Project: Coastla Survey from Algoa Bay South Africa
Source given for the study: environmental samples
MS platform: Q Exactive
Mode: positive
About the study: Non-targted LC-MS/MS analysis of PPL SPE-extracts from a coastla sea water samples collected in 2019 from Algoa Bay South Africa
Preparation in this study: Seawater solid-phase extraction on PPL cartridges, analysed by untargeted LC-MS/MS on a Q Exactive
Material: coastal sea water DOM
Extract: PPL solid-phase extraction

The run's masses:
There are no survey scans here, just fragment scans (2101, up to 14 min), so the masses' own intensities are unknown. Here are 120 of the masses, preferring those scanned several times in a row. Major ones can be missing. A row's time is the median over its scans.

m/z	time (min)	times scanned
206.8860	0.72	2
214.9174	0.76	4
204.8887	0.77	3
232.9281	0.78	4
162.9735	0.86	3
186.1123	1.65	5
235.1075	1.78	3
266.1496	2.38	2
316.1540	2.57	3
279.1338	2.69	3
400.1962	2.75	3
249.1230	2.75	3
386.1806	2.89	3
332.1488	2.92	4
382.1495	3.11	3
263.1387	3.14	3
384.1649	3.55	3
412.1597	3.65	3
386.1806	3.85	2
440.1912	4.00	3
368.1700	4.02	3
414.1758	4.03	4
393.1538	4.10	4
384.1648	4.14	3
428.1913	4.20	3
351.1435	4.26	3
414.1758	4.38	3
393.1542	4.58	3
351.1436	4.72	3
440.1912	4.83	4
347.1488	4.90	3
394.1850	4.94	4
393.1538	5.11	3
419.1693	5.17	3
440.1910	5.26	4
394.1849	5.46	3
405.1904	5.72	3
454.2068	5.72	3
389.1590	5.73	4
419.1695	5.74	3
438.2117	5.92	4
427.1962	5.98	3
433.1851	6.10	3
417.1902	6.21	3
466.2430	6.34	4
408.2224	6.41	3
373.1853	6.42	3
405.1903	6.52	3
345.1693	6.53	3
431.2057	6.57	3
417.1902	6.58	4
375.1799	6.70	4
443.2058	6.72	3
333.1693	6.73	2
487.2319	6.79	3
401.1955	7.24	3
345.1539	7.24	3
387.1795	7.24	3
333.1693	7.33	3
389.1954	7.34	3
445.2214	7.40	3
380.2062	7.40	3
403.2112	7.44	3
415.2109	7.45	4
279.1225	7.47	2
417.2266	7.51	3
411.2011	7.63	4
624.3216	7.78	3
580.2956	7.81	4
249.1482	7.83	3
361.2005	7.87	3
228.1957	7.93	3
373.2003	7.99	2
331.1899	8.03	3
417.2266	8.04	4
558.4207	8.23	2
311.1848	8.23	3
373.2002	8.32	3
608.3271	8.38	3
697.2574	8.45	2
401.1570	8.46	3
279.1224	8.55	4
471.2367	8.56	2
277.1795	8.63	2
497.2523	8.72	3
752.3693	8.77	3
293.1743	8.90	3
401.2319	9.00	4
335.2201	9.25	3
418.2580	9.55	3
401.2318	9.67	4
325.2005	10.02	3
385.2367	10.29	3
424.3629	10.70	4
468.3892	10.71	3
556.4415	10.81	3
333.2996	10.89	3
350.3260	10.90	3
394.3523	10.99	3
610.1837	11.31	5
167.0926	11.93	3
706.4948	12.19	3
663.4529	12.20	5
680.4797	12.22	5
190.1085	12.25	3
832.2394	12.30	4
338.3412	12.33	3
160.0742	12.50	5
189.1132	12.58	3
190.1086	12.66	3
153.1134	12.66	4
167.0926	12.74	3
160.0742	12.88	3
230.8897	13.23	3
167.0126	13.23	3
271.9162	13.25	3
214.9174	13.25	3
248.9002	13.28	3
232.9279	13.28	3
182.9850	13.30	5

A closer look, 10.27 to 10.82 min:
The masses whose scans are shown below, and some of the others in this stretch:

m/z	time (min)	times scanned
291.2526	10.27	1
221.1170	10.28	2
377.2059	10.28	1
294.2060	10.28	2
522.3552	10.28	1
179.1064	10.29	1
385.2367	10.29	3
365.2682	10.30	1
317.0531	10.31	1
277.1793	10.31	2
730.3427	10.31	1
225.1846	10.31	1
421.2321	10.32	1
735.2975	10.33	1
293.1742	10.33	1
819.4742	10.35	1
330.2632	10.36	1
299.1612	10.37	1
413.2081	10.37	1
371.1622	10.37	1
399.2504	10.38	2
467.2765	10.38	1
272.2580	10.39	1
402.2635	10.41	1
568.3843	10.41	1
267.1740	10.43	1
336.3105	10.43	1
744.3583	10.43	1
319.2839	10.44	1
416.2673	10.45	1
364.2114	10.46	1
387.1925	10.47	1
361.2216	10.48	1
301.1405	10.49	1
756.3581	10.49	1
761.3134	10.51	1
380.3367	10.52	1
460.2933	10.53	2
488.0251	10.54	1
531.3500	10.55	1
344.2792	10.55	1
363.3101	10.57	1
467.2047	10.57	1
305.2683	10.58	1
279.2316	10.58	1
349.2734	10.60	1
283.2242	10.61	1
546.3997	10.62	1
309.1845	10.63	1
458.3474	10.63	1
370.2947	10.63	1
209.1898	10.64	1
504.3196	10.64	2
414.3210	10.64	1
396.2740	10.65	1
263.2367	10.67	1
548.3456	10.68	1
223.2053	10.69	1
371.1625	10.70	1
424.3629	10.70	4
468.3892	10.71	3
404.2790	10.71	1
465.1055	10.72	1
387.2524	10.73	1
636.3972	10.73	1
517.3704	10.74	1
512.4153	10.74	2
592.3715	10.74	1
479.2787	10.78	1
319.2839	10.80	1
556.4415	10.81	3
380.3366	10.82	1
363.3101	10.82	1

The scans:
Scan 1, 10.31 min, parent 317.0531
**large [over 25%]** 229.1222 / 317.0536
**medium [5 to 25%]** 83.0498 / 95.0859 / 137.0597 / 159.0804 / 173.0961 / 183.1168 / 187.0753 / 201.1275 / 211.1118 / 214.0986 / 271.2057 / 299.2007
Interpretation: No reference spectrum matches. No confident formula. Small ions: 95.0859 C7H11+.

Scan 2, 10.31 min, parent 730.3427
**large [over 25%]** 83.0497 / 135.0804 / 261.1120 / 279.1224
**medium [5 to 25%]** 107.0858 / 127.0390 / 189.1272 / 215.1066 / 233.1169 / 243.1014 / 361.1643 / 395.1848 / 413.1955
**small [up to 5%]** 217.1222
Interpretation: Ion C38H52NO13+, likely [M+NH4]+ of C38H48O13; structure open. Estimated probability 0.98.
Fragment ions:
  413.1955 C24H29O6+
  361.1643 C20H25O6+
  279.1224 C15H19O5+
  261.1120 C15H17O4+
  243.1014 C15H15O3+
  233.1169 C14H17O3+
  217.1222 C14H17O2+
  215.1066 C14H15O2+
  189.1272 C13H17O+
  135.0804 C9H11O+
  127.0390 C6H7O3+
  107.0858 C8H11+
  83.0497 C5H7O+

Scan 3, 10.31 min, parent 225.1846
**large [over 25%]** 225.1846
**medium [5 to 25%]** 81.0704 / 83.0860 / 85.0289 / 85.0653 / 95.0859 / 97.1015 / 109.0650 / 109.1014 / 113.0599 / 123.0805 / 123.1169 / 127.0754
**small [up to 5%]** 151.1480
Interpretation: The ion is C14H25O2+. Estimated probability 0.99.
Fragment ions:
  225.1846 C14H25O2+ (precursor)
  151.1480 C11H19+ loss of C3H6O2
  127.0754 C7H11O2+ loss of C7H14
  123.1169 C9H15+
  123.0805 C8H11O+
  113.0599 C6H9O2+
  109.1014 C8H13+
  109.0650 C7H9O+
  97.1015 C7H13+
  95.0859 C7H11+
  85.0653 C5H9O+
  85.0289 C4H5O2+
  83.0860 C6H11+
  81.0704 C6H9+

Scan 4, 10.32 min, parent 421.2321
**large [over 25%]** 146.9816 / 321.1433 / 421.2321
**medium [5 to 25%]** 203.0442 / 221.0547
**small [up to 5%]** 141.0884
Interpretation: The ion is C18H39NaO7P+. Estimated probability 1.00.
Fragment ions:
  421.2321 C18H39NaO7P+ (precursor)
  321.1433 C12H27NaO6P+
  221.0547 C6H15NaO5P+
  203.0442 C6H13NaO4P+
  146.9816 C2H5NaO4P+
  141.0884 C6H14NaO2+

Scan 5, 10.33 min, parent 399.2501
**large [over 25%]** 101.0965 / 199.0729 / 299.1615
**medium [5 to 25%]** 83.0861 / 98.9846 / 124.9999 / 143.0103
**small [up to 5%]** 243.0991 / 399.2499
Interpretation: [M+H]+, C18H39O7P, CCCCOCCOP(=O)(OCCOCCCC)OCCOCCCC, Tri(butoxyethyl)phosphate [level 2].
Fragment ions:
  399.2499 C18H40O7P+ (precursor)
  299.1615 C12H28O6P+ (*OP(=O)(OCCOCCCC)OCCOCCCC)
  243.0991 C8H20O6P+
  199.0729 C6H16O5P+
  143.0103 C2H8O5P+
  124.9999 C2H6O4P+
  101.0965 C6H13O+ (*CCOCCCC)
  98.9846 H4O4P+
  83.0861 C6H11+

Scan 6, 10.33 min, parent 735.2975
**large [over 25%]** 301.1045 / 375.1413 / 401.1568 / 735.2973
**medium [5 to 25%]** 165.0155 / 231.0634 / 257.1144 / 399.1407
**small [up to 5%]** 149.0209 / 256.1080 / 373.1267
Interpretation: Elutes with scan 2, and together they fit one molecule, C38H48O13, as [M+NH4]+ there and [M+Na]+ here. The ion is then C38H48NaO13+.
Fragment ions:
  735.2973 C38H48NaO13+ (precursor)
  401.1568 C20H26NaO7+
  375.1413 C18H24NaO7+
  373.1267 C18H22NaO7+
  301.1045 C15H18NaO5+
  257.1144 C14H18NaO3+
  231.0634 C11H12NaO4+
  165.0155 C6H6NaO4+

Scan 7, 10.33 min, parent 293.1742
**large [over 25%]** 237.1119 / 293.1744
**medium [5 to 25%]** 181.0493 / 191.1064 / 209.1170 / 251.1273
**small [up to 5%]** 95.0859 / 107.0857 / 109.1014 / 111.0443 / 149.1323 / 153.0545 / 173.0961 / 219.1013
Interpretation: Ion C17H25O4+, likely [M+H]+ of C17H24O4; structure open. Estimated probability 0.78.
Fragment ions:
  293.1744 C17H25O4+ (precursor)
  251.1273 C14H19O4+ loss of C3H6
  237.1119 C13H17O4+ loss of C4H8
  219.1013 C13H15O3+ loss of C4H10O
  209.1170 C12H17O3+ loss of C5H8O
  191.1064 C12H15O2+
  181.0493 C9H9O4+
  173.0961 C12H13O+
  153.0545 C8H9O3+
  149.1323 C11H17+
  111.0443 C6H7O2+
  109.1014 C8H13+
  107.0857 C8H11+
  95.0859 C7H11+

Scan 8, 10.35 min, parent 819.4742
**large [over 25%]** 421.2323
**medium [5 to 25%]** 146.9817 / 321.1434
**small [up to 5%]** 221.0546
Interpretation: Elutes with scan 5, and the two masses fit one molecule, C18H39O7P, as [M+H]+ there and [2M+Na]+ here. That would make the ion C36H78NaO14P2+.
Fragment ions:
  421.2323 C18H39NaO7P+
  321.1434 C12H27NaO6P+
  221.0546 C6H15NaO5P+

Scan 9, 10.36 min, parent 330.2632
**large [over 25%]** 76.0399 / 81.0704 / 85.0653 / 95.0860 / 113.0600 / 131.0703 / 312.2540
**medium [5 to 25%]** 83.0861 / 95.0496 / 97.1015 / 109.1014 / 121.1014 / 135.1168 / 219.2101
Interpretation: The ion is C18H36NO4+. Estimated probability 1.00.
Fragment ions:
  312.2540 C18H34NO3+ loss of H2O
  219.2101 C16H27+
  135.1168 C10H15+
  131.0703 C6H11O3+
  121.1014 C9H13+
  113.0600 C6H9O2+
  109.1014 C8H13+
  97.1015 C7H13+
  95.0860 C7H11+
  95.0496 C6H7O+
  85.0653 C5H9O+
  83.0861 C6H11+
  81.0704 C6H9+
  76.0399 C2H6NO2+

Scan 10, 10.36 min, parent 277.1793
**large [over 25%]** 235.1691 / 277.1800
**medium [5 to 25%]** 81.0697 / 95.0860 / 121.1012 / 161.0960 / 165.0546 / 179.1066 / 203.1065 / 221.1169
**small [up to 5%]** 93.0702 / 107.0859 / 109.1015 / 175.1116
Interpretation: The ion is C17H25O3+. Estimated probability 1.00.
Fragment ions:
  277.1800 C17H25O3+ (precursor)
  235.1691 C15H23O2+ loss of C2H2O
  221.1169 C13H17O3+ loss of C4H8
  203.1065 C13H15O2+ loss of C4H10O
  179.1066 C11H15O2+ loss of C6H10O
  175.1116 C12H15O+
  165.0546 C9H9O3+
  161.0960 C11H13O+
  121.1012 C9H13+
  109.1015 C8H13+
  107.0859 C8H11+
  95.0860 C7H11+
  93.0702 C7H9+
  81.0697 C6H9+
Possible structures for C17H24O3 [M+H]+ (probability):
  CC(=O)OC=C1C=C(C(C)(C)C)C(=O)C(C(C)(C)C)=C1: 0.26
  (3,6-ditert-butyl-2-formylphenyl) acetate, CC(=O)Oc1c(C(C)(C)C)ccc(C(C)(C)C)c1C=O: 0.03
  not listed: 0.71

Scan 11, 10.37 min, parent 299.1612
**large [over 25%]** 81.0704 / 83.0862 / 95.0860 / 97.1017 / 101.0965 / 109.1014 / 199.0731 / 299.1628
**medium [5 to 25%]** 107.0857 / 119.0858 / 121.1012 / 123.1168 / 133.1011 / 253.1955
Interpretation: Likely Bis(2-butoxyethyl) hydrogen phosphate, CCCCOCCOP(=O)(O)OCCOCCCC or a close isomer (C12H27O6P, [M+H]+). A better scan would help confirm this. Estimated probability 0.73.
Fragment ions:
  299.1628 C12H28O6P+ (precursor)
  199.0731 C6H16O5P+
  133.1011 C10H13+
  123.1168 C9H15+
  121.1012 C9H13+
  119.0858 C9H11+
  109.1014 C8H13+
  107.0857 C8H11+
  101.0965 C6H13O+
  97.1017 C7H13+
  95.0860 C7H11+
  83.0862 C6H11+
  81.0704 C6H9+
Possible structures for C12H27O6P [M+H]+ (probability):
  Bis(2-butoxyethyl) hydrogen phosphate, CCCCOCCOP(=O)(O)OCCOCCCC: 0.25
  not listed: 0.75

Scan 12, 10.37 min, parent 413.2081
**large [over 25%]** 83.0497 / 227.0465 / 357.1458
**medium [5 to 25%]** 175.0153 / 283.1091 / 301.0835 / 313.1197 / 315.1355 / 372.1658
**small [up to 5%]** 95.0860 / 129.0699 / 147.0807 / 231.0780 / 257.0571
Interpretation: Ion formula probably C21H34O6P+. Estimated probability 0.53.
Fragment ions:
  357.1458 C17H26O6P+ loss of C4H8
  315.1355 C15H24O5P+ loss of C6H10O
  313.1197 C15H22O5P+
  301.0835 C13H18O6P+
  283.1091 C14H20O4P+
  231.0780 C10H16O4P+
  227.0465 C10H12O4P+
  175.0153 C6H8O4P+
  147.0807 C10H11O+
  129.0699 C10H9+
  83.0497 C5H7O+

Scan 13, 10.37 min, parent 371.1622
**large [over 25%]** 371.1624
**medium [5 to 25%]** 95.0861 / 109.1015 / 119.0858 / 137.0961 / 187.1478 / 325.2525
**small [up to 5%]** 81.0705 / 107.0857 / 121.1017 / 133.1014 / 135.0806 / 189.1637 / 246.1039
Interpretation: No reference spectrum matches. No confident formula. Small ions: 137.0961 C9H13O+, 135.0806 C9H11O+, 133.1014 C10H13+, 121.1017 C9H13+, 119.0858 C9H11+, 109.1015 C8H13+, 107.0857 C8H11+, 95.0861 C7H11+.

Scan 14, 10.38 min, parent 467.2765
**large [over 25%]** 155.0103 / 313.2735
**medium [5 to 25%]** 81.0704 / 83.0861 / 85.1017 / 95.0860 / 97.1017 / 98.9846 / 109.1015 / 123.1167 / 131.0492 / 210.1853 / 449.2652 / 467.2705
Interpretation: Ion formula probably C22H44O8P+. Estimated probability 0.68.
Fragment ions:
  313.2735 C19H37O3+
  155.0103 C3H8O5P+
  131.0492 C9H7O+
  123.1167 C9H15+
  109.1015 C8H13+
  98.9846 H4O4P+
  97.1017 C7H13+
  95.0860 C7H11+
  85.1017 C6H13+
  83.0861 C6H11+
  81.0704 C6H9+

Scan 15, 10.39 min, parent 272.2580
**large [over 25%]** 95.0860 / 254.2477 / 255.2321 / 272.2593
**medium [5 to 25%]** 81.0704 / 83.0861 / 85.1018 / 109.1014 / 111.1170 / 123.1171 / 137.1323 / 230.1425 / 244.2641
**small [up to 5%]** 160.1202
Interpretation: C16H33NO2, [M+H]+: Myristoyl Ethanolamide or an isomer (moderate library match). CCCCCCCCCCCCCC(=O)NCCO Chain isomers are possible.
Fragment ions:
  272.2593 C16H34NO2+ (precursor)
  255.2321 C16H31O2+ loss of NH3
  254.2477 C16H32NO+ loss of H2O
  123.1171 C9H15+
  111.1170 C8H15+
  109.1014 C8H13+
  95.0860 C7H11+
  85.1018 C6H13+
  83.0861 C6H11+
  81.0704 C6H9+

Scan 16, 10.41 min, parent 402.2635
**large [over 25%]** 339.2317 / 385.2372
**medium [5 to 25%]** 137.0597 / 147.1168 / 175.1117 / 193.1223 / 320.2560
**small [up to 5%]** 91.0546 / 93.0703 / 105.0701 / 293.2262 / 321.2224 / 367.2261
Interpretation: The ion is C24H36NO4+. Estimated probability 1.00.
Fragment ions:
  385.2372 C24H33O4+ loss of NH3
  339.2317 C23H31O2+ loss of CH5NO2
  193.1223 C12H17O2+
  175.1117 C12H15O+
  147.1168 C11H15+
  137.0597 C8H9O2+
  105.0701 C8H9+
  91.0546 C7H7+

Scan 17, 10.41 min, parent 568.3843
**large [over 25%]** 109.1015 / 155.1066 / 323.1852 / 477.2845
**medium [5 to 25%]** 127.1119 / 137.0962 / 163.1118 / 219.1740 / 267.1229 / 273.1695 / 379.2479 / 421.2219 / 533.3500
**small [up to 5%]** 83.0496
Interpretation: Ion C31H54NO8+, likely [M+NH4]+ of C31H50O8; structure open. Estimated probability 0.87.
Fragment ions:
  379.2479 C22H35O5+
  323.1852 C18H27O5+
  273.1695 C14H25O5+
  267.1229 C14H19O5+
  219.1740 C15H23O+
  163.1118 C11H15O+
  155.1066 C9H15O2+
  137.0962 C9H13O+
  127.1119 C8H15O+
  109.1015 C8H13+
  83.0496 C5H7O+

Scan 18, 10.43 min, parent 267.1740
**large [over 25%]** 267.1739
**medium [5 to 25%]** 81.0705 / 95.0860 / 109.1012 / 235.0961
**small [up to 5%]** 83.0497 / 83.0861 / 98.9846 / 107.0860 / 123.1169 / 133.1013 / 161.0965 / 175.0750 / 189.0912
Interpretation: Ion formula probably C19H23O+. Estimated probability 0.69.
Fragment ions:
  267.1739 C19H23O+ (precursor)
  161.0965 C11H13O+
  133.1013 C10H13+
  123.1169 C9H15+
  109.1012 C8H13+
  107.0860 C8H11+
  95.0860 C7H11+
  83.0861 C6H11+
  83.0497 C5H7O+
  81.0705 C6H9+

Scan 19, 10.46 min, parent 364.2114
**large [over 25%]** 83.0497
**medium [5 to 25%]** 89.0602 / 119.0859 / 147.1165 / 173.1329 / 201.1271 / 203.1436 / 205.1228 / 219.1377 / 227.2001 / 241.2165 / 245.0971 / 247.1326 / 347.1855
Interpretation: Ion C20H30NO5+, likely [M+NH4]+ of C20H26O5; structure open. Estimated probability 0.99.
Fragment ions:
  347.1855 C20H27O5+ loss of NH3
  247.1326 C15H19O3+
  227.2001 C14H27O2+
  219.1377 C14H19O2+
  205.1228 C13H17O2+
  203.1436 C14H19O+
  201.1271 C14H17O+
  173.1329 C13H17+
  147.1165 C11H15+
  119.0859 C9H11+
  83.0497 C5H7O+

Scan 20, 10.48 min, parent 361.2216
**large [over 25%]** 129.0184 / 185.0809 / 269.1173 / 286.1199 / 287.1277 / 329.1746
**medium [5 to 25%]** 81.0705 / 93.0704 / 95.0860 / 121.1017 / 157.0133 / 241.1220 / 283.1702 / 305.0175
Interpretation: Tentatively Tributyl citrate, CCCCOC(=O)CC(O)(CC(=O)OCCCC)C(=O)OCCCC (C18H32O7, [M+H]+). Some main peaks are unassigned, so the spectrum may be mixed.

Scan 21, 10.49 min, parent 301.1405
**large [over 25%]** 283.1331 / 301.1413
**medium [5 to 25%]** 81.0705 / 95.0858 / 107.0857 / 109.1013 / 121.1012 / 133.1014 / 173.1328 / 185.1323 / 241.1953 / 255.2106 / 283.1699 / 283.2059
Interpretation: The ion is C16H22NaO4+. This ion alone may not settle the call. Estimated probability 0.90.
Fragment ions:
  301.1413 C16H22NaO4+ (precursor)
  185.1323 C14H17+
  173.1328 C13H17+
  133.1014 C10H13+
  121.1012 C9H13+
  109.1013 C8H13+
  107.0857 C8H11+
  95.0858 C7H11+
  81.0705 C6H9+

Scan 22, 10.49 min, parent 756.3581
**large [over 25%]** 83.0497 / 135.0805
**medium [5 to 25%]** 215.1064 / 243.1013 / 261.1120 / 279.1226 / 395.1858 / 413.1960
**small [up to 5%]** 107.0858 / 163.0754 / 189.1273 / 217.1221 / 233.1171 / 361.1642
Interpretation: Ion C40H54NO13+, likely [M+NH4]+ of C40H50O13; structure open. Estimated probability 0.98.
Fragment ions:
  413.1960 C24H29O6+
  395.1858 C24H27O5+
  361.1642 C20H25O6+
  279.1226 C15H19O5+
  261.1120 C15H17O4+
  243.1013 C15H15O3+
  215.1064 C14H15O2+
  189.1273 C13H17O+
  135.0805 C9H11O+
  107.0858 C8H11+
  83.0497 C5H7O+
Possible structures for C40H50O13 [M+NH4]+ (probability):
  CC=C(C)C(=O)OC(C1=C(C)C(=O)OC1OC1OC(=O)C(C)=C1C(OC(=O)C(C)=CC)C1(C)C(C)CCC2OC21C=O)C1(C)C(C)CCC2OC21C=O: 0.17
  not listed: 0.83

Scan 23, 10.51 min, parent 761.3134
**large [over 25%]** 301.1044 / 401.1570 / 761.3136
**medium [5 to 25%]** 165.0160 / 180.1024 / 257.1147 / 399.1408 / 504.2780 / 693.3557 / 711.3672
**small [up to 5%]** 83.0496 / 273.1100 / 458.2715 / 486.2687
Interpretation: Appears at about the same time as scan 22, and together they fit one molecule, C40H50O13, as [M+NH4]+ there and [M+Na]+ here. [M+Na]+ of C40H50O13; a weak lead is CC=C(C)C(=O)OC(C1=C(C)C(=O)OC1OC1OC(=O)C(C)=C1C(OC(=O)C(C)=CC)C1(C)C(C)CCC2OC21C=O)C1(C)C(C)CCC2OC21C=O or something close to it. Estimated probability 0.51. Likely class: Prenol lipids.
Fragment ions:
  761.3136 C40H50NaO13+ (precursor)
  401.1570 C20H26NaO7+
  301.1044 C15H18NaO5+
  273.1100 C14H18NaO4+
  257.1147 C14H18NaO3+
  165.0160 C6H6NaO4+
  83.0496 C5H7O+
Possible structures for C40H50O13 [M+Na]+ (probability):
  CC=C(C)C(=O)OC(C1=C(C)C(=O)OC1OC1OC(=O)C(C)=C1C(OC(=O)C(C)=CC)C1(C)C(C)CCC2OC21C=O)C1(C)C(C)CCC2OC21C=O: 0.31
  not listed: 0.69

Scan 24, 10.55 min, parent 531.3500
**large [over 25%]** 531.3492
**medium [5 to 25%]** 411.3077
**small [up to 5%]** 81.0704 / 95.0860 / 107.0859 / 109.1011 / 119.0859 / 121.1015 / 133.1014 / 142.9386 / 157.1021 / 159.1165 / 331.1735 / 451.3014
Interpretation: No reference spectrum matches. No confident formula. Small ions: 133.1014 C10H13+, 121.1015 C9H13+, 119.0859 C9H11+, 109.1011 C8H13+, 107.0859 C8H11+, 95.0860 C7H11+, 81.0704 C6H9+.

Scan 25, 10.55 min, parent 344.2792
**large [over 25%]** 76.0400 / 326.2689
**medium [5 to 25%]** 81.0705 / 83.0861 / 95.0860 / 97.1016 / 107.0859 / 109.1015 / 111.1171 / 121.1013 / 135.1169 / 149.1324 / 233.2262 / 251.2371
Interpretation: The ion is C19H38NO4+. Estimated probability 1.00.
Fragment ions:
  326.2689 C19H36NO3+ loss of H2O
  251.2371 C17H31O+ loss of C2H7NO3
  233.2262 C17H29+
  149.1324 C11H17+
  135.1169 C10H15+
  121.1013 C9H13+
  111.1171 C8H15+
  109.1015 C8H13+
  107.0859 C8H11+
  97.1016 C7H13+
  95.0860 C7H11+
  83.0861 C6H11+
  81.0705 C6H9+
  76.0400 C2H6NO2+

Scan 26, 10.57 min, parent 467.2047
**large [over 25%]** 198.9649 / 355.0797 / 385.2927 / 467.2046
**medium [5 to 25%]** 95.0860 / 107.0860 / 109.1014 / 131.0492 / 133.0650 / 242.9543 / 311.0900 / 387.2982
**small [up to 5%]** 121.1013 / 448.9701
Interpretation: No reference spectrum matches. No confident formula. Small ions: 121.1013 C9H13+, 109.1014 C8H13+, 107.0860 C8H11+, 95.0860 C7H11+.

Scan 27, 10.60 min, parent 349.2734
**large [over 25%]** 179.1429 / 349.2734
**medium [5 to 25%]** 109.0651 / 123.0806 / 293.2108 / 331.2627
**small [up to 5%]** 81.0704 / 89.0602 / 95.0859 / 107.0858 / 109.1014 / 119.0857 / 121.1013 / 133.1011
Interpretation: The ion is C22H37O3+. Estimated probability 1.00.
Fragment ions:
  349.2734 C22H37O3+ (precursor)
  293.2108 C18H29O3+ loss of C4H8
  179.1429 C12H19O+
  123.0806 C8H11O+
  121.1013 C9H13+
  119.0857 C9H11+
  109.1014 C8H13+
  109.0651 C7H9O+
  107.0858 C8H11+
  95.0859 C7H11+
  81.0704 C6H9+

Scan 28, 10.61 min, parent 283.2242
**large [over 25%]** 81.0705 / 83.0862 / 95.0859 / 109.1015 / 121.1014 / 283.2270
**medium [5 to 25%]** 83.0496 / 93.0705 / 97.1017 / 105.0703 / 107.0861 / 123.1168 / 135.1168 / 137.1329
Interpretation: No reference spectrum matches. No confident formula. Small ions: 83.0496 C5H7O+.

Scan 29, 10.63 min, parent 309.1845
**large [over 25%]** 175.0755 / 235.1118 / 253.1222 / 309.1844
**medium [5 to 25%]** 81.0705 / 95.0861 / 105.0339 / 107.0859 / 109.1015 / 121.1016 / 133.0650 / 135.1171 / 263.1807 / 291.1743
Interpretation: Ion C21H25O2+, likely [M+H]+ of C21H24O2; structure open. Estimated probability 0.84.
Fragment ions:
  309.1844 C21H25O2+ (precursor)
  291.1743 C21H23O+ loss of H2O
  263.1807 C20H23+ loss of CH2O2
  253.1222 C17H17O2+ loss of C4H8
  235.1118 C17H15O+ loss of C4H10O
  175.0755 C11H11O2+
  135.1171 C10H15+
  133.0650 C9H9O+
  121.1016 C9H13+
  109.1015 C8H13+
  107.0859 C8H11+
  105.0339 C7H5O+
  95.0861 C7H11+
  81.0705 C6H9+

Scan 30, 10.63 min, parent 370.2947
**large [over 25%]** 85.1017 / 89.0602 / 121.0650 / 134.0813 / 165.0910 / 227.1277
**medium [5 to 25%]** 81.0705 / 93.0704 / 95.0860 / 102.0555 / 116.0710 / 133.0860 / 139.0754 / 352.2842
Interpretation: The ion is C21H40NO4+. Estimated probability 1.00. Likely class: Phenol ethers.
Fragment ions:
  352.2842 C21H38NO3+ loss of H2O
  227.1277 C12H19O4+
  165.0910 C10H13O2+
  139.0754 C8H11O2+
  121.0650 C8H9O+
  95.0860 C7H11+
  93.0704 C7H9+
  85.1017 C6H13+
  81.0705 C6H9+

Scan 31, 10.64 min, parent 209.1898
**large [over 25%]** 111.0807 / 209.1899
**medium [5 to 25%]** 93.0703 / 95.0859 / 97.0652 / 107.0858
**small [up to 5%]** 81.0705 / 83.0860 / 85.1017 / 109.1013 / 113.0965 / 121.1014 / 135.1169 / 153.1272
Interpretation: The ion is C14H25O+. Estimated probability 1.00.
Fragment ions:
  209.1899 C14H25O+ (precursor)
  153.1272 C10H17O+ loss of C4H8
  135.1169 C10H15+ loss of C4H10O
  121.1014 C9H13+ loss of C5H12O
  113.0965 C7H13O+ loss of C7H12
  111.0807 C7H11O+ loss of C7H14
  109.1013 C8H13+
  107.0858 C8H11+
  97.0652 C6H9O+
  95.0859 C7H11+
  93.0703 C7H9+
  85.1017 C6H13+
  83.0860 C6H11+
  81.0705 C6H9+

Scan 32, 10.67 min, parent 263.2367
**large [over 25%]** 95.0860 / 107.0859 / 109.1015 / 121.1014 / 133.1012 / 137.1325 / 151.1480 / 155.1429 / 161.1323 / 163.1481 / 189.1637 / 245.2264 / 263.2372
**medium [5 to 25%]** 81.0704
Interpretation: The ion is C18H31O+. Estimated probability 1.00.
Fragment ions:
  263.2372 C18H31O+ (precursor)
  245.2264 C18H29+ loss of H2O
  189.1637 C14H21+ loss of C4H10O
  163.1481 C12H19+
  161.1323 C12H17+
  155.1429 C10H19O+
  151.1480 C11H19+
  137.1325 C10H17+
  133.1012 C10H13+
  121.1014 C9H13+
  109.1015 C8H13+
  107.0859 C8H11+
  95.0860 C7H11+
  81.0704 C6H9+

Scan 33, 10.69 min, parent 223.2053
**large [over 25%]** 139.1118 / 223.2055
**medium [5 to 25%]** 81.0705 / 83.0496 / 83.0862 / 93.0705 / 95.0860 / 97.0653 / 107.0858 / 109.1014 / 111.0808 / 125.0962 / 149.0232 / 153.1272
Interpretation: Ion C15H27O+, likely [M+H]+ of C15H26O; structure open. Estimated probability 0.97.
Fragment ions:
  223.2055 C15H27O+ (precursor)
  153.1272 C10H17O+ loss of C5H10
  139.1118 C9H15O+ loss of C6H12
  125.0962 C8H13O+ loss of C7H14
  111.0808 C7H11O+
  109.1014 C8H13+
  107.0858 C8H11+
  97.0653 C6H9O+
  95.0860 C7H11+
  93.0705 C7H9+
  83.0862 C6H11+
  83.0496 C5H7O+
  81.0705 C6H9+

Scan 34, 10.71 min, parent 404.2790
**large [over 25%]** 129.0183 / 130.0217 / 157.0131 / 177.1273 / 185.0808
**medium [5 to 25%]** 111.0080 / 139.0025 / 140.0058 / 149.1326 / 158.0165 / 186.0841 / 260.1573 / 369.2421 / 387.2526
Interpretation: The ion is C24H38NO4+. This ion alone may not settle the call. Estimated probability 0.93.
Fragment ions:
  387.2526 C24H35O4+ loss of NH3
  369.2421 C24H33O3+ loss of H2O + NH3
  185.0808 C9H13O4+
  177.1273 C12H17O+
  149.1326 C11H17+
  129.0183 C5H5O4+
  111.0080 C5H3O3+

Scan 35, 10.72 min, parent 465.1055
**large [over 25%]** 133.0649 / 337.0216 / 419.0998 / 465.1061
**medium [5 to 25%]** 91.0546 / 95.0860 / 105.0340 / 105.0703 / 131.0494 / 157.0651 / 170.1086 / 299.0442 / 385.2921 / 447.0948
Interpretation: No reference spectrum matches. No confident formula. Small ions: 105.0703 C8H9+, 95.0860 C7H11+, 91.0546 C7H7+. Commonly read as 91.0546 (benzyl or tropylium), though other structures fit.

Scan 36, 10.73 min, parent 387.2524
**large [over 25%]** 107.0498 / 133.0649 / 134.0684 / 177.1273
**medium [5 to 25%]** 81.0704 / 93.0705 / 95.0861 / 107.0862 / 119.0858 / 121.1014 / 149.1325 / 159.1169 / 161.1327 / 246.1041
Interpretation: The ion is C24H35O4+. Estimated probability 1.00.
Fragment ions:
  177.1273 C12H17O+
  161.1327 C12H17+
  159.1169 C12H15+
  149.1325 C11H17+
  133.0649 C9H9O+
  121.1014 C9H13+
  119.0858 C9H11+
  107.0862 C8H11+
  107.0498 C7H7O+
  95.0861 C7H11+
  93.0705 C7H9+
  81.0704 C6H9+
Possible structures for C24H34O4 [M+H]+ (probability):
  Bufalin, CC12CCC(O)CC1CCC1C2CCC2(C)C(c3ccc(=O)oc3)CCC12O: 0.12
  not listed: 0.88

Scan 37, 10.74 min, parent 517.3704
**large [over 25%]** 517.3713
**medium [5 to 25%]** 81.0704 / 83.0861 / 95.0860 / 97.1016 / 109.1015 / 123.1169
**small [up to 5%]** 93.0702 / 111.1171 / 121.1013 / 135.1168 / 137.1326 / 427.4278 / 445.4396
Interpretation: Ion C26H54NaO8+, likely [M+Na]+ of C26H54O8; structure open. This ion alone may not settle the call. Estimated probability 0.82.
Fragment ions:
  517.3713 C26H54NaO8+ (precursor)
  137.1326 C10H17+
  135.1168 C10H15+
  123.1169 C9H15+
  121.1013 C9H13+
  111.1171 C8H15+
  109.1015 C8H13+
  97.1016 C7H13+
  95.0860 C7H11+
  93.0702 C7H9+
  83.0861 C6H11+
  81.0704 C6H9+

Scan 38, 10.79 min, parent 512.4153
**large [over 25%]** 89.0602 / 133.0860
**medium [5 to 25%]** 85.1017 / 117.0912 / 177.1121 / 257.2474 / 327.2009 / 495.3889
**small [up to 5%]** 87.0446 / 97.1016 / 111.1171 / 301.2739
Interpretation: Appears at about the same time as scan 37, and the two masses fit one molecule, C26H54O8, as [M+Na]+ there and [M+NH4]+ here. Likely Dodecylheptaglycol, CCCCCCCCCCCCOCCOCCOCCOCCOCCOCCOCCO or a close isomer (C26H54O8, [M+NH4]+). Estimated probability 0.70.
Fragment ions:
  495.3889 C26H55O8+ loss of NH3
  257.2474 C16H33O2+
  177.1121 C8H17O4+
  133.0860 C6H13O3+
  117.0912 C6H13O2+
  97.1016 C7H13+
  89.0602 C4H9O2+
  85.1017 C6H13+

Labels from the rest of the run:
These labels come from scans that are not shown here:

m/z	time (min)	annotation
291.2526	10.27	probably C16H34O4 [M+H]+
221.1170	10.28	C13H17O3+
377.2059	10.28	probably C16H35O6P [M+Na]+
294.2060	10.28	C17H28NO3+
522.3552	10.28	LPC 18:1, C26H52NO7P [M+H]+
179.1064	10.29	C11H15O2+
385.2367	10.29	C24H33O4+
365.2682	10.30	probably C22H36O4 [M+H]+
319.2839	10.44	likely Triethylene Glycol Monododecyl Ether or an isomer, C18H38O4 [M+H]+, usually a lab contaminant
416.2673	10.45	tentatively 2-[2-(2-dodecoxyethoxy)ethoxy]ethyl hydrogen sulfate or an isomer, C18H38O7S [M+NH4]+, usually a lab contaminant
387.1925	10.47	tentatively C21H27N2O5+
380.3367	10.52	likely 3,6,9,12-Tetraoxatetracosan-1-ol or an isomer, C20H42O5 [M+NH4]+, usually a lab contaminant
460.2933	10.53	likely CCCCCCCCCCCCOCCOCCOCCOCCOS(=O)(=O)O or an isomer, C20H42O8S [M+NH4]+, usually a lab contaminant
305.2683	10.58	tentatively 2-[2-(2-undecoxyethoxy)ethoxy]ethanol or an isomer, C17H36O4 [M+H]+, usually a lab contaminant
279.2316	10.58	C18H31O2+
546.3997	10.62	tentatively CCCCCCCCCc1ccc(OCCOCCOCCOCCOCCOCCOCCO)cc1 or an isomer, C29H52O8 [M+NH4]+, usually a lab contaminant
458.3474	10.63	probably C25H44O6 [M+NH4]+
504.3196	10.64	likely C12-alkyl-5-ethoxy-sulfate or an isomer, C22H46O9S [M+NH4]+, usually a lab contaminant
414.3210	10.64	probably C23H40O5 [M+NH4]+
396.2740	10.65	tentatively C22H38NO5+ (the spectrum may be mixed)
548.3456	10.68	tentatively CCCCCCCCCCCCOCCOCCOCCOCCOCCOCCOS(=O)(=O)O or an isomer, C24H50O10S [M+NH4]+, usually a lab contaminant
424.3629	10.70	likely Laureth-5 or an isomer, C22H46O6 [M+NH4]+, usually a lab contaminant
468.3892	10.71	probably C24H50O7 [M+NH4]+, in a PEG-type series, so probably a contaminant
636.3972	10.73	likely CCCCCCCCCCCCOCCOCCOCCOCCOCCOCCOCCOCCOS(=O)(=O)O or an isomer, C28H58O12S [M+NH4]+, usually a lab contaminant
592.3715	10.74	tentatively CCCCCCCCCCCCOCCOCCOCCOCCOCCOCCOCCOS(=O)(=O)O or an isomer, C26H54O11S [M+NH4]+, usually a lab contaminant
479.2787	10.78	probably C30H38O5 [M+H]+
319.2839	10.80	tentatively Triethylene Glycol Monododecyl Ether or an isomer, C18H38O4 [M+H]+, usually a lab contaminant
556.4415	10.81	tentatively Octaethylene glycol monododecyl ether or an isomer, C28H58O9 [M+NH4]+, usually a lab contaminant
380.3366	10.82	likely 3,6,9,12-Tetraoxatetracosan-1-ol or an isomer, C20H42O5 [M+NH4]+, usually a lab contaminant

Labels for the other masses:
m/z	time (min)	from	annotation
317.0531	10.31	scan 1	no label
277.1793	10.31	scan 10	C17H25O3+
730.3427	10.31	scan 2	probably C38H48O13 [M+NH4]+
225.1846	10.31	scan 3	C14H25O2+
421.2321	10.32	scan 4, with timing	probably [M+Na]+ of the molecule that gives 399.2504 (putatively Tri(butoxyethyl)phosphate), usually a lab contaminant
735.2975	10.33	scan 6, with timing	probably [M+Na]+ of the molecule that gives 730.3427 (C38H48O13)
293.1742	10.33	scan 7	probably C17H24O4 [M+H]+
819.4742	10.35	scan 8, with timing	probably [2M+Na]+ of the molecule that gives 399.2504 (putatively Tri(butoxyethyl)phosphate), usually a lab contaminant
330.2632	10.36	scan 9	C18H36NO4+
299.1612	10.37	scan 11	likely Bis(2-butoxyethyl) hydrogen phosphate or an isomer, C12H27O6P [M+H]+, usually a lab contaminant
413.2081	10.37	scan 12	tentatively C21H34O6P+
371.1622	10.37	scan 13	no label
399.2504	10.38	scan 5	putatively Tri(butoxyethyl)phosphate, C18H39O7P [M+H]+, usually a lab contaminant
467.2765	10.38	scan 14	tentatively C22H44O8P+
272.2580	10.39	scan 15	tentatively Myristoyl Ethanolamide or an isomer, C16H33NO2 [M+H]+
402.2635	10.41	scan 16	C24H36NO4+
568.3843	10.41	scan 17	probably C31H50O8 [M+NH4]+
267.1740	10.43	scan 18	tentatively C19H23O+
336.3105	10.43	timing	probably [M+NH4]+ of the molecule that gives 319.2839 (likely Triethylene Glycol Monododecyl Ether or an isomer), usually a lab contaminant
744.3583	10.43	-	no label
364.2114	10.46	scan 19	probably C20H26O5 [M+NH4]+
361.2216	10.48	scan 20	tentatively Tributyl citrate, C18H32O7 [M+H]+ (the spectrum may be mixed), usually a lab contaminant
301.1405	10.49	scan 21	probably C16H22NaO4+
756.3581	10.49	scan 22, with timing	probably [M+NH4]+ of the molecule that gives 761.3134 (C40H50O13)
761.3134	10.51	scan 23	tentatively CC=C(C)C(=O)OC(C1=C(C)C(=O)OC1OC1OC(=O)C(C)=C1C(OC(=O)C(C)=CC)C1(C)C(C)CCC2OC21C=O)C1(C)C(C)CCC2OC21C=O or an isomer, C40H50O13 [M+Na]+
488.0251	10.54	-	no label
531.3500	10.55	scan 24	no label
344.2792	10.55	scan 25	C19H38NO4+
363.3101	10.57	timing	probably [M+H]+ of the molecule that gives 380.3367 (likely 3,6,9,12-Tetraoxatetracosan-1-ol or an isomer), usually a lab contaminant
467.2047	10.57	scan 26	no label
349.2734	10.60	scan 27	C22H37O3+
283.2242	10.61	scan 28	no label
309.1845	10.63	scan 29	probably C21H24O2 [M+H]+
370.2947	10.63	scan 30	C21H40NO4+
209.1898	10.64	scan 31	C14H25O+
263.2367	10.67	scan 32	C18H31O+
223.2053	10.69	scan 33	probably C15H26O [M+H]+
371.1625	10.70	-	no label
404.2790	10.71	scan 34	probably C24H38NO4+
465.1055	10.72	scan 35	no label
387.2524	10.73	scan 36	C24H35O4+
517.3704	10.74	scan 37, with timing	probably [M+Na]+ of the molecule that gives 512.4153 (likely Dodecylheptaglycol or an isomer), usually a lab contaminant
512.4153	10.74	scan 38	likely Dodecylheptaglycol or an isomer, C26H54O8 [M+NH4]+, usually a lab contaminant
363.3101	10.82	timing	probably [M+H]+ of the molecule that gives 380.3366 (likely 3,6,9,12-Tetraoxatetracosan-1-ol or an isomer), usually a lab contaminant

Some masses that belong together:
- At 10.31 min, 2 masses probably come from one molecule, C38H48O13: 730.3427 [M+NH4]+ and 735.2975 [M+Na]+.
- At 10.38 min, 3 masses probably come from one molecule, putatively Tri(butoxyethyl)phosphate (C18H39O7P), usually a lab contaminant: 399.2504 [M+H]+, 421.2321 [M+Na]+ and 819.4742 [2M+Na]+.
- At 10.44 min, 2 masses probably come from one molecule, likely Triethylene Glycol Monododecyl Ether or an isomer (C18H38O4), usually a lab contaminant: 319.2839 [M+H]+ and 336.3105 [M+NH4]+.
- At 10.51 min, 2 masses probably come from one molecule, tentatively CC=C(C)C(=O)OC(C1=C(C)C(=O)OC1OC1OC(=O)C(C)=C1C(OC(=O)C(C)=CC)C1(C)C(C)CCC2OC21C=O)C1(C)C(C)CCC2OC21C=O or an isomer (C40H50O13): 761.3134 [M+Na]+ and 756.3581 [M+NH4]+.
- At 10.52 min, 2 masses probably come from one molecule, likely 3,6,9,12-Tetraoxatetracosan-1-ol or an isomer (C20H42O5), usually a lab contaminant: 380.3367 [M+NH4]+ and 363.3101 [M+H]+.
- At 10.74 min, 2 masses probably come from one molecule, likely Dodecylheptaglycol or an isomer (C26H54O8), usually a lab contaminant: 512.4153 [M+NH4]+ and 517.3704 [M+Na]+.
- At 10.82 min, 2 masses probably come from one molecule, likely 3,6,9,12-Tetraoxatetracosan-1-ol or an isomer (C20H42O5), usually a lab contaminant: 380.3366 [M+NH4]+ and 363.3101 [M+H]+.